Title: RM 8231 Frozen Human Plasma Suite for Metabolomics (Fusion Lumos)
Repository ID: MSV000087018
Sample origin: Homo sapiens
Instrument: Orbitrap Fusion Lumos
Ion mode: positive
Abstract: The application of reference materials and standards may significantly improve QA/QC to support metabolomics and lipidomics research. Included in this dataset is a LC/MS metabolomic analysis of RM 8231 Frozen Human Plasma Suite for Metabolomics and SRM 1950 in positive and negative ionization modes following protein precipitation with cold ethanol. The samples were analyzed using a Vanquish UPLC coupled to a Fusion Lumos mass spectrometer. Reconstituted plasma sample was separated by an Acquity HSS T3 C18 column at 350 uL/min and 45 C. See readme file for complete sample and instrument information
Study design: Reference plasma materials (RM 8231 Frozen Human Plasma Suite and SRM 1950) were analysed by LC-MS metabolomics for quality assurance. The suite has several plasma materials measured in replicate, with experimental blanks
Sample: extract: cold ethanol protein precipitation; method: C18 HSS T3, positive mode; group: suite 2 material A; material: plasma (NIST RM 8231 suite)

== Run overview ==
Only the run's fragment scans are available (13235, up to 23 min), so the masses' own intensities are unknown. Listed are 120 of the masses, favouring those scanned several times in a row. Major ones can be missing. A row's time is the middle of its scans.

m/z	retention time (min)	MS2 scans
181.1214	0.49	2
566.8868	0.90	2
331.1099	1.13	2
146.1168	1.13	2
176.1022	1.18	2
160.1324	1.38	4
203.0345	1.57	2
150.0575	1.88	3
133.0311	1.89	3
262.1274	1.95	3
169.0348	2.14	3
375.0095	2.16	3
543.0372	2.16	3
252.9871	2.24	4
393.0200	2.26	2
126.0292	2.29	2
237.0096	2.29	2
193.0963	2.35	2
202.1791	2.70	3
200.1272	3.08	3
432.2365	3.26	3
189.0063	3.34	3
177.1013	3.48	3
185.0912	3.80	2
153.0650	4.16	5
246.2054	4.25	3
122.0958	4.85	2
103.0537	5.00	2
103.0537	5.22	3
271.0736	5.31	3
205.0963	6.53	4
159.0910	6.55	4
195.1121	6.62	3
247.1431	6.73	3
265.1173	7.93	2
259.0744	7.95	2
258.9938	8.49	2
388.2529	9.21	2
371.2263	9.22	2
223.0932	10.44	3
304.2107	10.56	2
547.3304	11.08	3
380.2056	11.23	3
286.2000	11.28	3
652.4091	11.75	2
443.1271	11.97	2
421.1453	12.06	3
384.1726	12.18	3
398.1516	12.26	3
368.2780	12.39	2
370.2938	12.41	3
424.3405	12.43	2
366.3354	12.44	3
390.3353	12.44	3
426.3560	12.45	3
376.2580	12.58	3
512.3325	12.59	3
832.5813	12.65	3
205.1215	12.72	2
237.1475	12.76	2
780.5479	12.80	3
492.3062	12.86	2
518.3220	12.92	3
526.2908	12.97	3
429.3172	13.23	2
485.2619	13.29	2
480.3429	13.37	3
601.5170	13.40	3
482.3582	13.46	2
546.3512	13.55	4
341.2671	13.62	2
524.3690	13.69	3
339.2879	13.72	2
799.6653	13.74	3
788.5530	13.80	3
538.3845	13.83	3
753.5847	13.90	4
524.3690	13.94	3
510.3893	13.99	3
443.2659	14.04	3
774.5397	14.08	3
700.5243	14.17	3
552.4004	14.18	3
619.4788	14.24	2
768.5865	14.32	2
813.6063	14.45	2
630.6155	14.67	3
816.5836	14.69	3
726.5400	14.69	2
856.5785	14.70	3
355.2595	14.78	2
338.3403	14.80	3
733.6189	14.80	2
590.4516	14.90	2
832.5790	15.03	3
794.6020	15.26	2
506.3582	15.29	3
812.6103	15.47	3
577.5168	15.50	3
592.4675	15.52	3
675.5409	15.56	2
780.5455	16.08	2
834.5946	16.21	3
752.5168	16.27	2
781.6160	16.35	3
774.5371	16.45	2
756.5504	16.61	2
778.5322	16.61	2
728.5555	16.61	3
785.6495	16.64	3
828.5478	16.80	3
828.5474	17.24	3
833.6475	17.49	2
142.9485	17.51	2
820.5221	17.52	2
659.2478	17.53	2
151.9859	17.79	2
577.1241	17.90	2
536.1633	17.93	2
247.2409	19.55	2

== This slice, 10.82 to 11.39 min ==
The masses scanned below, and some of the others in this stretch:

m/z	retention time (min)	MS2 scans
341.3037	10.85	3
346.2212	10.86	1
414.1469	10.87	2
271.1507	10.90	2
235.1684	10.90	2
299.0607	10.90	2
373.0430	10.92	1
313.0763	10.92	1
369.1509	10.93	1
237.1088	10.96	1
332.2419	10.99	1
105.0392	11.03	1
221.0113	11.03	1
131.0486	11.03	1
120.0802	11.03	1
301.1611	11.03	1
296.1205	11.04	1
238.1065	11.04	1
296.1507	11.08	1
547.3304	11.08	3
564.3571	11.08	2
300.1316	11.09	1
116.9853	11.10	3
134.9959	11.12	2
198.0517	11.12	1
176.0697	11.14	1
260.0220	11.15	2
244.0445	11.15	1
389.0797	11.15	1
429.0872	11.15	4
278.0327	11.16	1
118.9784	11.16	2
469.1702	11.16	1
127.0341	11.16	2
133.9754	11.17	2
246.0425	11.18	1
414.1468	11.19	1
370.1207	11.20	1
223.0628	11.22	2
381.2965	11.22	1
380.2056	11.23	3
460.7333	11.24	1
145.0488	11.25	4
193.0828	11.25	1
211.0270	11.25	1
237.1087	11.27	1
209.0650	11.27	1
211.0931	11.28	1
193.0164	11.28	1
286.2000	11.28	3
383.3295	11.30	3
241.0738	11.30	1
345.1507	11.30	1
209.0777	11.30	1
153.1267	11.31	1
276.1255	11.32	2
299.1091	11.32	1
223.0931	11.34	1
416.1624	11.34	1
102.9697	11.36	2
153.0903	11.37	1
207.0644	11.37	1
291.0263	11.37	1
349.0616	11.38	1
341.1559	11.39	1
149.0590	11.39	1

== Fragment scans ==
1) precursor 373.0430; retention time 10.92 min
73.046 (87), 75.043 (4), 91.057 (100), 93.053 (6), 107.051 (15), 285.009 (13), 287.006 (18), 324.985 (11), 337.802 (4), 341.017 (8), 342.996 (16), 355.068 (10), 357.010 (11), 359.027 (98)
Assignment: Reads as siloxane background ion.

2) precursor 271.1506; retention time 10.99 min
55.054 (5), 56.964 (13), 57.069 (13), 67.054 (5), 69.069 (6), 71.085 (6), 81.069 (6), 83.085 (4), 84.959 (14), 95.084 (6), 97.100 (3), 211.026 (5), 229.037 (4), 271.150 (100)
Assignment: Tentative composition C10H19N6O3+. The call may need more than this one scan.
Peak assignments:
55.054: C4H7+
57.069: C4H9+
67.054: C5H7+
69.069: C5H9+
71.085: C5H11+
81.069: C6H9+ loss of C4H10N6O3
83.085: C6H11+ loss of C4H8N6O3
271.150: C10H19N6O3+ (precursor)

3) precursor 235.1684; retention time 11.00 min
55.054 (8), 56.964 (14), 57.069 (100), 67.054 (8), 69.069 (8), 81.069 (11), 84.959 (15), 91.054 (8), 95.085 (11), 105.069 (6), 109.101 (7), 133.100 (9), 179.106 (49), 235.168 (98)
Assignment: Tentatively 3,5-Ditert-butyl-4-hydroxybenzaldehyde, CC(C)(C)c1cc(C=O)cc(C(C)(C)C)c1O or a related isomer (C15H22O2, [M+H]+).
Candidates for C15H22O2 [M+H]+, with the chance of each:
36% 3,5-Ditert-butyl-4-hydroxybenzaldehyde, CC(C)(C)c1cc(C=O)cc(C(C)(C)C)c1O
12% 3,5-Di-tert-butylsalicylaldehyde, CC(C)(C)c1cc(C=O)c(O)c(C(C)(C)C)c1
52% not listed
Peak assignments:
55.054: C4H7+ loss of C11H16O2
57.069: C4H9+ loss of C11H14O2
67.054: C5H7+ loss of C10H16O2
69.069: C5H9+ loss of C10H14O2
81.069: C6H9+ loss of C9H14O2
91.054: C7H7+ loss of C8H16O2
95.085: C7H11+ loss of C8H12O2
105.069: C8H9+ loss of C7H14O2
109.101: C8H13+ loss of C7H10O2
133.100: C10H13+ loss of C5H10O2
179.106: C11H15O2+ loss of C4H8
235.168: C15H23O2+ (precursor)

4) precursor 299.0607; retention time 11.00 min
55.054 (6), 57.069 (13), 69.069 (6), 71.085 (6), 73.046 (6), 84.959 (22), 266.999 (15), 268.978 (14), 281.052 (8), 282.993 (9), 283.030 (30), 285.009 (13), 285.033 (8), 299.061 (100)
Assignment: By mass alone: 71.085 C5H11+, 69.069 C5H9+, 57.069 C4H9+, 55.054 C4H7+.

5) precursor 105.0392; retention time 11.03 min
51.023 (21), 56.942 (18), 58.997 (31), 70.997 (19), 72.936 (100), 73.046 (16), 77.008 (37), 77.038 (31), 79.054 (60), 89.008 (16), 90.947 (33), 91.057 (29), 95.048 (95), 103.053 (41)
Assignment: Neutral losses: C2H4 to 77.008, C2H6O to 58.997.

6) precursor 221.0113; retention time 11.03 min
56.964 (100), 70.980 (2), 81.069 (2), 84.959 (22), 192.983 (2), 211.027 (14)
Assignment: Probably not a sample metabolite as such: calcium adduct ion, CaC9H9O4+.

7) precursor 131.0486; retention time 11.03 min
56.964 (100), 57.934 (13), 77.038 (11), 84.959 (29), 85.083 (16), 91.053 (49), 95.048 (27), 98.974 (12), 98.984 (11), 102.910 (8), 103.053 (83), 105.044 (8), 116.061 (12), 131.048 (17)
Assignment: Composition C9H7O+; not identified further.

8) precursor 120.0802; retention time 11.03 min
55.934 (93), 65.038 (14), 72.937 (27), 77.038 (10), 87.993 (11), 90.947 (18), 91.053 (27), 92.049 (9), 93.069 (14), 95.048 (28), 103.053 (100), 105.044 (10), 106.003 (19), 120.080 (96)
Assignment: Composition C8H10N+; not identified further.

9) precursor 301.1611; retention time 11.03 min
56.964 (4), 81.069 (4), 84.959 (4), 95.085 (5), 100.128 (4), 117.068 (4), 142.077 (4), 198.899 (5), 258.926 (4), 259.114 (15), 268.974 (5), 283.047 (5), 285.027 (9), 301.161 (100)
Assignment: Neutral losses: C3H6 to 259.114. By mass alone: 117.068 C9H9+, 95.085 C7H11+, 81.069 C6H9+.

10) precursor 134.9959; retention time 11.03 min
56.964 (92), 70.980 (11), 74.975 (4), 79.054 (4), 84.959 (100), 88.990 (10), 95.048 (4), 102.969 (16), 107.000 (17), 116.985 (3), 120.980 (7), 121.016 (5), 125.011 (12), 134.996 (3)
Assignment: Probably not a sample metabolite as such: calcium adduct ion, CaC2H7O4+.

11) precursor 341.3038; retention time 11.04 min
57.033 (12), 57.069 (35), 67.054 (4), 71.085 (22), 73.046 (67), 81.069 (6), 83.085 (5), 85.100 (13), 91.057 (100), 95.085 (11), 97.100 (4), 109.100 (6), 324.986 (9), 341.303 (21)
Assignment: Composition C21H41O3+; not identified further. A better scan would help confirm this. Much of the strong signal is not assigned to this ion.

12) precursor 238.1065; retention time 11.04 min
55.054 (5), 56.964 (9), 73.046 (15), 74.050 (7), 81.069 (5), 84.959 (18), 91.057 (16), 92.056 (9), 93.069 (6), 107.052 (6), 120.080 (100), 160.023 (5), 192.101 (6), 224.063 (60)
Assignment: C12H16NO4+; most likely C12H15NO4 as [M+H]+. No structure assigned.

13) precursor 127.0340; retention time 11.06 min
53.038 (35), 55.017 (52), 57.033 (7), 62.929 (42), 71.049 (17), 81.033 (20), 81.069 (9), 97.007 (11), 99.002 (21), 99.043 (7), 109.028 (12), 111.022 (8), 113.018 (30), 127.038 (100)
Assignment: Neutral losses: C2H4 to 99.002. By mass alone: 71.049 C4H7O+, 53.038 C4H5+.

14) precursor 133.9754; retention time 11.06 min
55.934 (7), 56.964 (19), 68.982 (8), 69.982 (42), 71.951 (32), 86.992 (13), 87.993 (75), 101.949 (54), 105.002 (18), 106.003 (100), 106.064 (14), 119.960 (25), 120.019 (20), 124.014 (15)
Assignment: Neutral losses: CH4O to 101.949.

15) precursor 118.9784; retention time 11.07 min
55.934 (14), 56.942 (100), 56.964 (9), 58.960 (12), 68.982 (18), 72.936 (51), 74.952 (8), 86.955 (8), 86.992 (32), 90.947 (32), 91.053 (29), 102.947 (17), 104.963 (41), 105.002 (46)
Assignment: Probably not a sample metabolite as such: iron adduct ion, FeC2H7O2+.

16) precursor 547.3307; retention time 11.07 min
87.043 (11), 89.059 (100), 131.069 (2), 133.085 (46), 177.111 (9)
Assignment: [M+H]+ of C24H50O13, probably dodecaethylene glycol, OCCOCCOCCOCCOCCOCCOCCOCCOCCOCCOCCOCCO. Likely class: Organooxygen compounds.
Candidates for C24H50O13 [M+H]+, with the chance of each:
84% dodecaethylene glycol, OCCOCCOCCOCCOCCOCCOCCOCCOCCOCCOCCOCCO
16% not listed
Peak assignments:
87.043: C4H7O2+
89.059: C4H9O2+ (piece *CCOCCO)
133.085: C6H13O3+ (piece *CCOCCOCCO)
177.111: C8H17O4+ (piece *CCOCCOCCOCCO)

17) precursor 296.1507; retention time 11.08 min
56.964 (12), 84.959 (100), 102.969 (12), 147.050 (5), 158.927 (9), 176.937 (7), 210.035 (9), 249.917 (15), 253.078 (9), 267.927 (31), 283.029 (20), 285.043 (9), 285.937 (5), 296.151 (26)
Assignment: Reads as inorganic or metal-containing ion.

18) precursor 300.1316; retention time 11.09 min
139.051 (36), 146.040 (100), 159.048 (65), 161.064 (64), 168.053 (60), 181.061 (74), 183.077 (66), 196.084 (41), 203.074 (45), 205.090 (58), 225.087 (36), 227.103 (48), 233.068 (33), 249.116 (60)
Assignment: No annotation.

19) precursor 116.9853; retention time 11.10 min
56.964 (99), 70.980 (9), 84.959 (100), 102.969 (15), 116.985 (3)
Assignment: Reads as inorganic or metal-containing ion.

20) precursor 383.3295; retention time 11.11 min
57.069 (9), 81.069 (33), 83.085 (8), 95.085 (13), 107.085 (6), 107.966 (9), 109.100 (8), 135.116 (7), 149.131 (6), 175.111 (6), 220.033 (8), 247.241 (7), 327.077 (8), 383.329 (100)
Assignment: Tentatively 3,5-cholestadien-7-one, CC(C)CCCC(C)C1CCC2C3C(=O)C=C4C=CCCC4(C)C3CCC12C or a related isomer (C27H42O, [M+H]+).
Candidates for C27H42O [M+H]+, with the chance of each:
41% 3,5-cholestadien-7-one, CC(C)CCCC(C)C1CCC2C3C(=O)C=C4C=CCCC4(C)C3CCC12C
20% CC(C)CCCC(C)C1CCC2C3=CC=C4CC(=O)CCC4(C)C3CCC21C
6% CC(C)CCCC(C)C1CCC2C3=CC(=O)C4CC=CCC4(C)C3CCC21C
33% not listed
Peak assignments:
57.069: C4H9+
81.069: C6H9+
83.085: C6H11+
95.085: C7H11+
107.085: C8H11+
109.100: C8H13+
135.116: C10H15+
149.131: C11H17+
175.111: C12H15O+
247.241: C18H31+ loss of C9H12O
383.329: C27H43O+ (precursor)

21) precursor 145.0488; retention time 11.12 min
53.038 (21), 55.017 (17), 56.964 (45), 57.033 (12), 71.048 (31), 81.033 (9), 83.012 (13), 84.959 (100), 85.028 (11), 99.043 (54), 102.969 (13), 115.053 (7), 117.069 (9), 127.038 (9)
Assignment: Composition C6H9O4+; not identified further. May be an in-source fragment.
Peak assignments:
53.038: C4H5+ loss of C2H4O4
55.017: C3H3O+ loss of C3H6O3
57.033: C3H5O+ loss of C3H4O3
71.048: C4H7O+ loss of C2H2O3
81.033: C5H5O+ loss of CH2O2 + H2O
83.012: C4H3O2+ loss of C2H6O2
85.028: C4H5O2+ loss of C2H4O2
99.043: C5H7O2+ loss of CH2O2
127.038: C6H7O3+ loss of H2O

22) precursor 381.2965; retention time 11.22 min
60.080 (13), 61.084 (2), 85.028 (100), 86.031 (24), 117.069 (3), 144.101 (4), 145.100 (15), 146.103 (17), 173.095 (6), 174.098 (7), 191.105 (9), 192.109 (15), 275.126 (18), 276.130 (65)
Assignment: Composition C21H42NaO4+; not identified further. Another ion of the same compound would help confirm this.

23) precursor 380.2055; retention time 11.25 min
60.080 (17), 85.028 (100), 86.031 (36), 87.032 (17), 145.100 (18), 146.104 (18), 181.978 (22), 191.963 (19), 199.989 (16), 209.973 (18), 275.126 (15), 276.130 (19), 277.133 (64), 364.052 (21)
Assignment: Tentative composition C20H30NO6+.

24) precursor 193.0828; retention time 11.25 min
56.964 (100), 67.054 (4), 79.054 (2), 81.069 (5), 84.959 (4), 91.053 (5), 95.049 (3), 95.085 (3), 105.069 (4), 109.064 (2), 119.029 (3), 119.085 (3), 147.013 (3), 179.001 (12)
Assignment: Tentative composition C9H14NaO3+. Much of the strong signal is not assigned to this ion.

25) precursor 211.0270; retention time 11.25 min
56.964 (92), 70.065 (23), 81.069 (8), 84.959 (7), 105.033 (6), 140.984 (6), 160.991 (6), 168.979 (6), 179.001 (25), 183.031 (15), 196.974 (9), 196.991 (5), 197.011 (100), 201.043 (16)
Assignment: Probably not a sample metabolite as such: calcium adduct ion, CaC8H11O4+.

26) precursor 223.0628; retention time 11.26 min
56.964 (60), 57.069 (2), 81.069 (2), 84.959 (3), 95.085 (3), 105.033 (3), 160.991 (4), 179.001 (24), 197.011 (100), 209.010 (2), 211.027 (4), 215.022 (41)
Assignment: Probably not a sample metabolite as such: calcium adduct ion, CaC10H15O3+.

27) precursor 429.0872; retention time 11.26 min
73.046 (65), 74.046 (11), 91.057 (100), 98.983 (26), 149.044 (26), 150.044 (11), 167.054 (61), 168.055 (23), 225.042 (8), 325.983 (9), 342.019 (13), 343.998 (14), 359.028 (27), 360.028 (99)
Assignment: Reads as siloxane background ion. A better scan would help confirm this.

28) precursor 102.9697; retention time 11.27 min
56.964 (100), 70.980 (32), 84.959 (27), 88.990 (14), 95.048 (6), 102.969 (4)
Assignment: Probably not a sample metabolite as such: calcium adduct ion, CaCH3O3+.

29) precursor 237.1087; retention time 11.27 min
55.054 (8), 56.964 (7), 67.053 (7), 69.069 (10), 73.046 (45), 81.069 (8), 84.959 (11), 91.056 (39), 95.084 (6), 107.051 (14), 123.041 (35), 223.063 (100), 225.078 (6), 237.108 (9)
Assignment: Reads as siloxane background ion.

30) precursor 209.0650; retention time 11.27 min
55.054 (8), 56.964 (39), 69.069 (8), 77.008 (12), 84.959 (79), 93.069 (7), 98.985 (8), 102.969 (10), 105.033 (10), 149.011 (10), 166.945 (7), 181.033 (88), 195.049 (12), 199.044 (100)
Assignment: Neutral losses: C2H4 to 181.033.

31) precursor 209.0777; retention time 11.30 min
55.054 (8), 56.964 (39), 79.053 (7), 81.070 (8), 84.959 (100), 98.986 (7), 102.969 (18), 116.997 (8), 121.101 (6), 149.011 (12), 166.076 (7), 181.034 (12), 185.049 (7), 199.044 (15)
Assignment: Tentative composition C9H14NaO4+. Another ion of the same compound would help confirm this. Much of the strong signal is not assigned to this ion.

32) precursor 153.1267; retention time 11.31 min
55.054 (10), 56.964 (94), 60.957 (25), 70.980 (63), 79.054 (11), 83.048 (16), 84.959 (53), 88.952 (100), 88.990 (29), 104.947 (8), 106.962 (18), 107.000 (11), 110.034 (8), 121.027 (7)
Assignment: C10H17O+; most likely C10H16O as [M+H]+. No structure assigned. Much of the strong signal is not assigned to this ion.

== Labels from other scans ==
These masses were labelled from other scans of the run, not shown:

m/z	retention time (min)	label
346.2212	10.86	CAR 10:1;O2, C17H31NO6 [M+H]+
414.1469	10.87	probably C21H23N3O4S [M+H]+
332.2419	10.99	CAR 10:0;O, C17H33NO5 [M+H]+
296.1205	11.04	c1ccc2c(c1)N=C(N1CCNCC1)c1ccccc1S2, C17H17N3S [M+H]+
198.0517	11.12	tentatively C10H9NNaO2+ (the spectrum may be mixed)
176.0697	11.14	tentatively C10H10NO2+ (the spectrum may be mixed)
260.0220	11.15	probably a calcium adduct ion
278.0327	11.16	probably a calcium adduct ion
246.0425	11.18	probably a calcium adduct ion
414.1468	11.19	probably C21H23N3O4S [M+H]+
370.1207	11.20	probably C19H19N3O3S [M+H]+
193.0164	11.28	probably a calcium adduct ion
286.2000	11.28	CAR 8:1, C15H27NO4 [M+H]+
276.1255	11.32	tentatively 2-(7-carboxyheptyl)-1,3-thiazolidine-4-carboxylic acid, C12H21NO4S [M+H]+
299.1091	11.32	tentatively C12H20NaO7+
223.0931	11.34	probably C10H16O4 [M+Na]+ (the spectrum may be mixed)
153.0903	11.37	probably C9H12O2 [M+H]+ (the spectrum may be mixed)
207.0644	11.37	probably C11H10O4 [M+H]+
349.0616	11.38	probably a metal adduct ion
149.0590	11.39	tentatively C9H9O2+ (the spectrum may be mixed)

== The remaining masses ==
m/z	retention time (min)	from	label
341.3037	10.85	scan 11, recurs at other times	probably C21H41O3+ (the spectrum may be mixed) (perhaps background, or a peak's tail)
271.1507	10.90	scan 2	tentatively C10H19N6O3+
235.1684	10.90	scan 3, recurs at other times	tentatively 3,5-Ditert-butyl-4-hydroxybenzaldehyde or an isomer, C15H22O2 [M+H]+, usually a lab contaminant (perhaps background, or a peak's tail)
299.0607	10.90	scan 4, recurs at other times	not assigned (perhaps background, or a peak's tail)
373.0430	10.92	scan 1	probably a siloxane background ion
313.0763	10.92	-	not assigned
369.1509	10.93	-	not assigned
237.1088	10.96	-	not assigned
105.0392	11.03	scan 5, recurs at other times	not assigned (perhaps background, or a peak's tail)
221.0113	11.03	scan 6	probably a calcium adduct ion
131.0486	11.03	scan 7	probably C9H7O+
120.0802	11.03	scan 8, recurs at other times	probably C8H10N+ (perhaps background, or a peak's tail)
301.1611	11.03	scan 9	not assigned
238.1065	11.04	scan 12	probably C12H15NO4 [M+H]+
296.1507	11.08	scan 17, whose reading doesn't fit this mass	not assigned
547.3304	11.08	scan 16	likely dodecaethylene glycol, C24H50O13 [M+H]+, usually a lab contaminant
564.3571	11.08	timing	probably [M+NH4]+ of the molecule that gives 547.3304 (likely dodecaethylene glycol), usually a lab contaminant
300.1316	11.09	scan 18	not assigned
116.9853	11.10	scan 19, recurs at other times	probably an inorganic or metal-containing ion (perhaps background, or a peak's tail)
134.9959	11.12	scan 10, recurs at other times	probably a calcium adduct ion (perhaps background, or a peak's tail)
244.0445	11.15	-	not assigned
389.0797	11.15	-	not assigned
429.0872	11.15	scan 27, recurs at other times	probably a siloxane background ion (perhaps background, or a peak's tail)
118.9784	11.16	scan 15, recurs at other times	probably an iron adduct ion (perhaps background, or a peak's tail)
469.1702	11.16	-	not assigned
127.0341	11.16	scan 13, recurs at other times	not assigned (perhaps background, or a peak's tail)
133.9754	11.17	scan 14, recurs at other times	not assigned (perhaps background, or a peak's tail)
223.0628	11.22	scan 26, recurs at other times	probably a calcium adduct ion (perhaps background, or a peak's tail)
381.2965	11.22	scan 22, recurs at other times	probably C21H42NaO4+ (perhaps background, or a peak's tail)
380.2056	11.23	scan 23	tentatively C20H30NO6+
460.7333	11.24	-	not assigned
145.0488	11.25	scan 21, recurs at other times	C6H9O4+ (perhaps background, or a peak's tail)
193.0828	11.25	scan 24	tentatively C9H14NaO3+ (the spectrum may be mixed)
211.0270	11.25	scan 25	probably a calcium adduct ion
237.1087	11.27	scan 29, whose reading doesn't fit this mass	not assigned
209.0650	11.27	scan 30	not assigned
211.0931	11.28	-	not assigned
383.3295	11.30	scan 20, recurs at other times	tentatively 3,5-cholestadien-7-one or an isomer, C27H42O [M+H]+ (perhaps background, or a peak's tail)
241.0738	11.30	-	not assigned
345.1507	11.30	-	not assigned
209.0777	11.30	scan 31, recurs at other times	tentatively C9H14NaO4+ (the spectrum may be mixed) (perhaps background, or a peak's tail)
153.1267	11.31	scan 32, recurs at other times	probably C10H16O [M+H]+ (the spectrum may be mixed) (perhaps background, or a peak's tail)
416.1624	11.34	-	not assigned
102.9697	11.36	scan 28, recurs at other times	probably a calcium adduct ion (perhaps background, or a peak's tail)
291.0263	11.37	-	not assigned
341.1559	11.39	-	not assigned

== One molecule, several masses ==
- At 11.08 min, 2 masses probably come from one molecule, likely dodecaethylene glycol (C24H50O13), usually a lab contaminant: 547.3304 [M+H]+ and 564.3571 [M+NH4]+.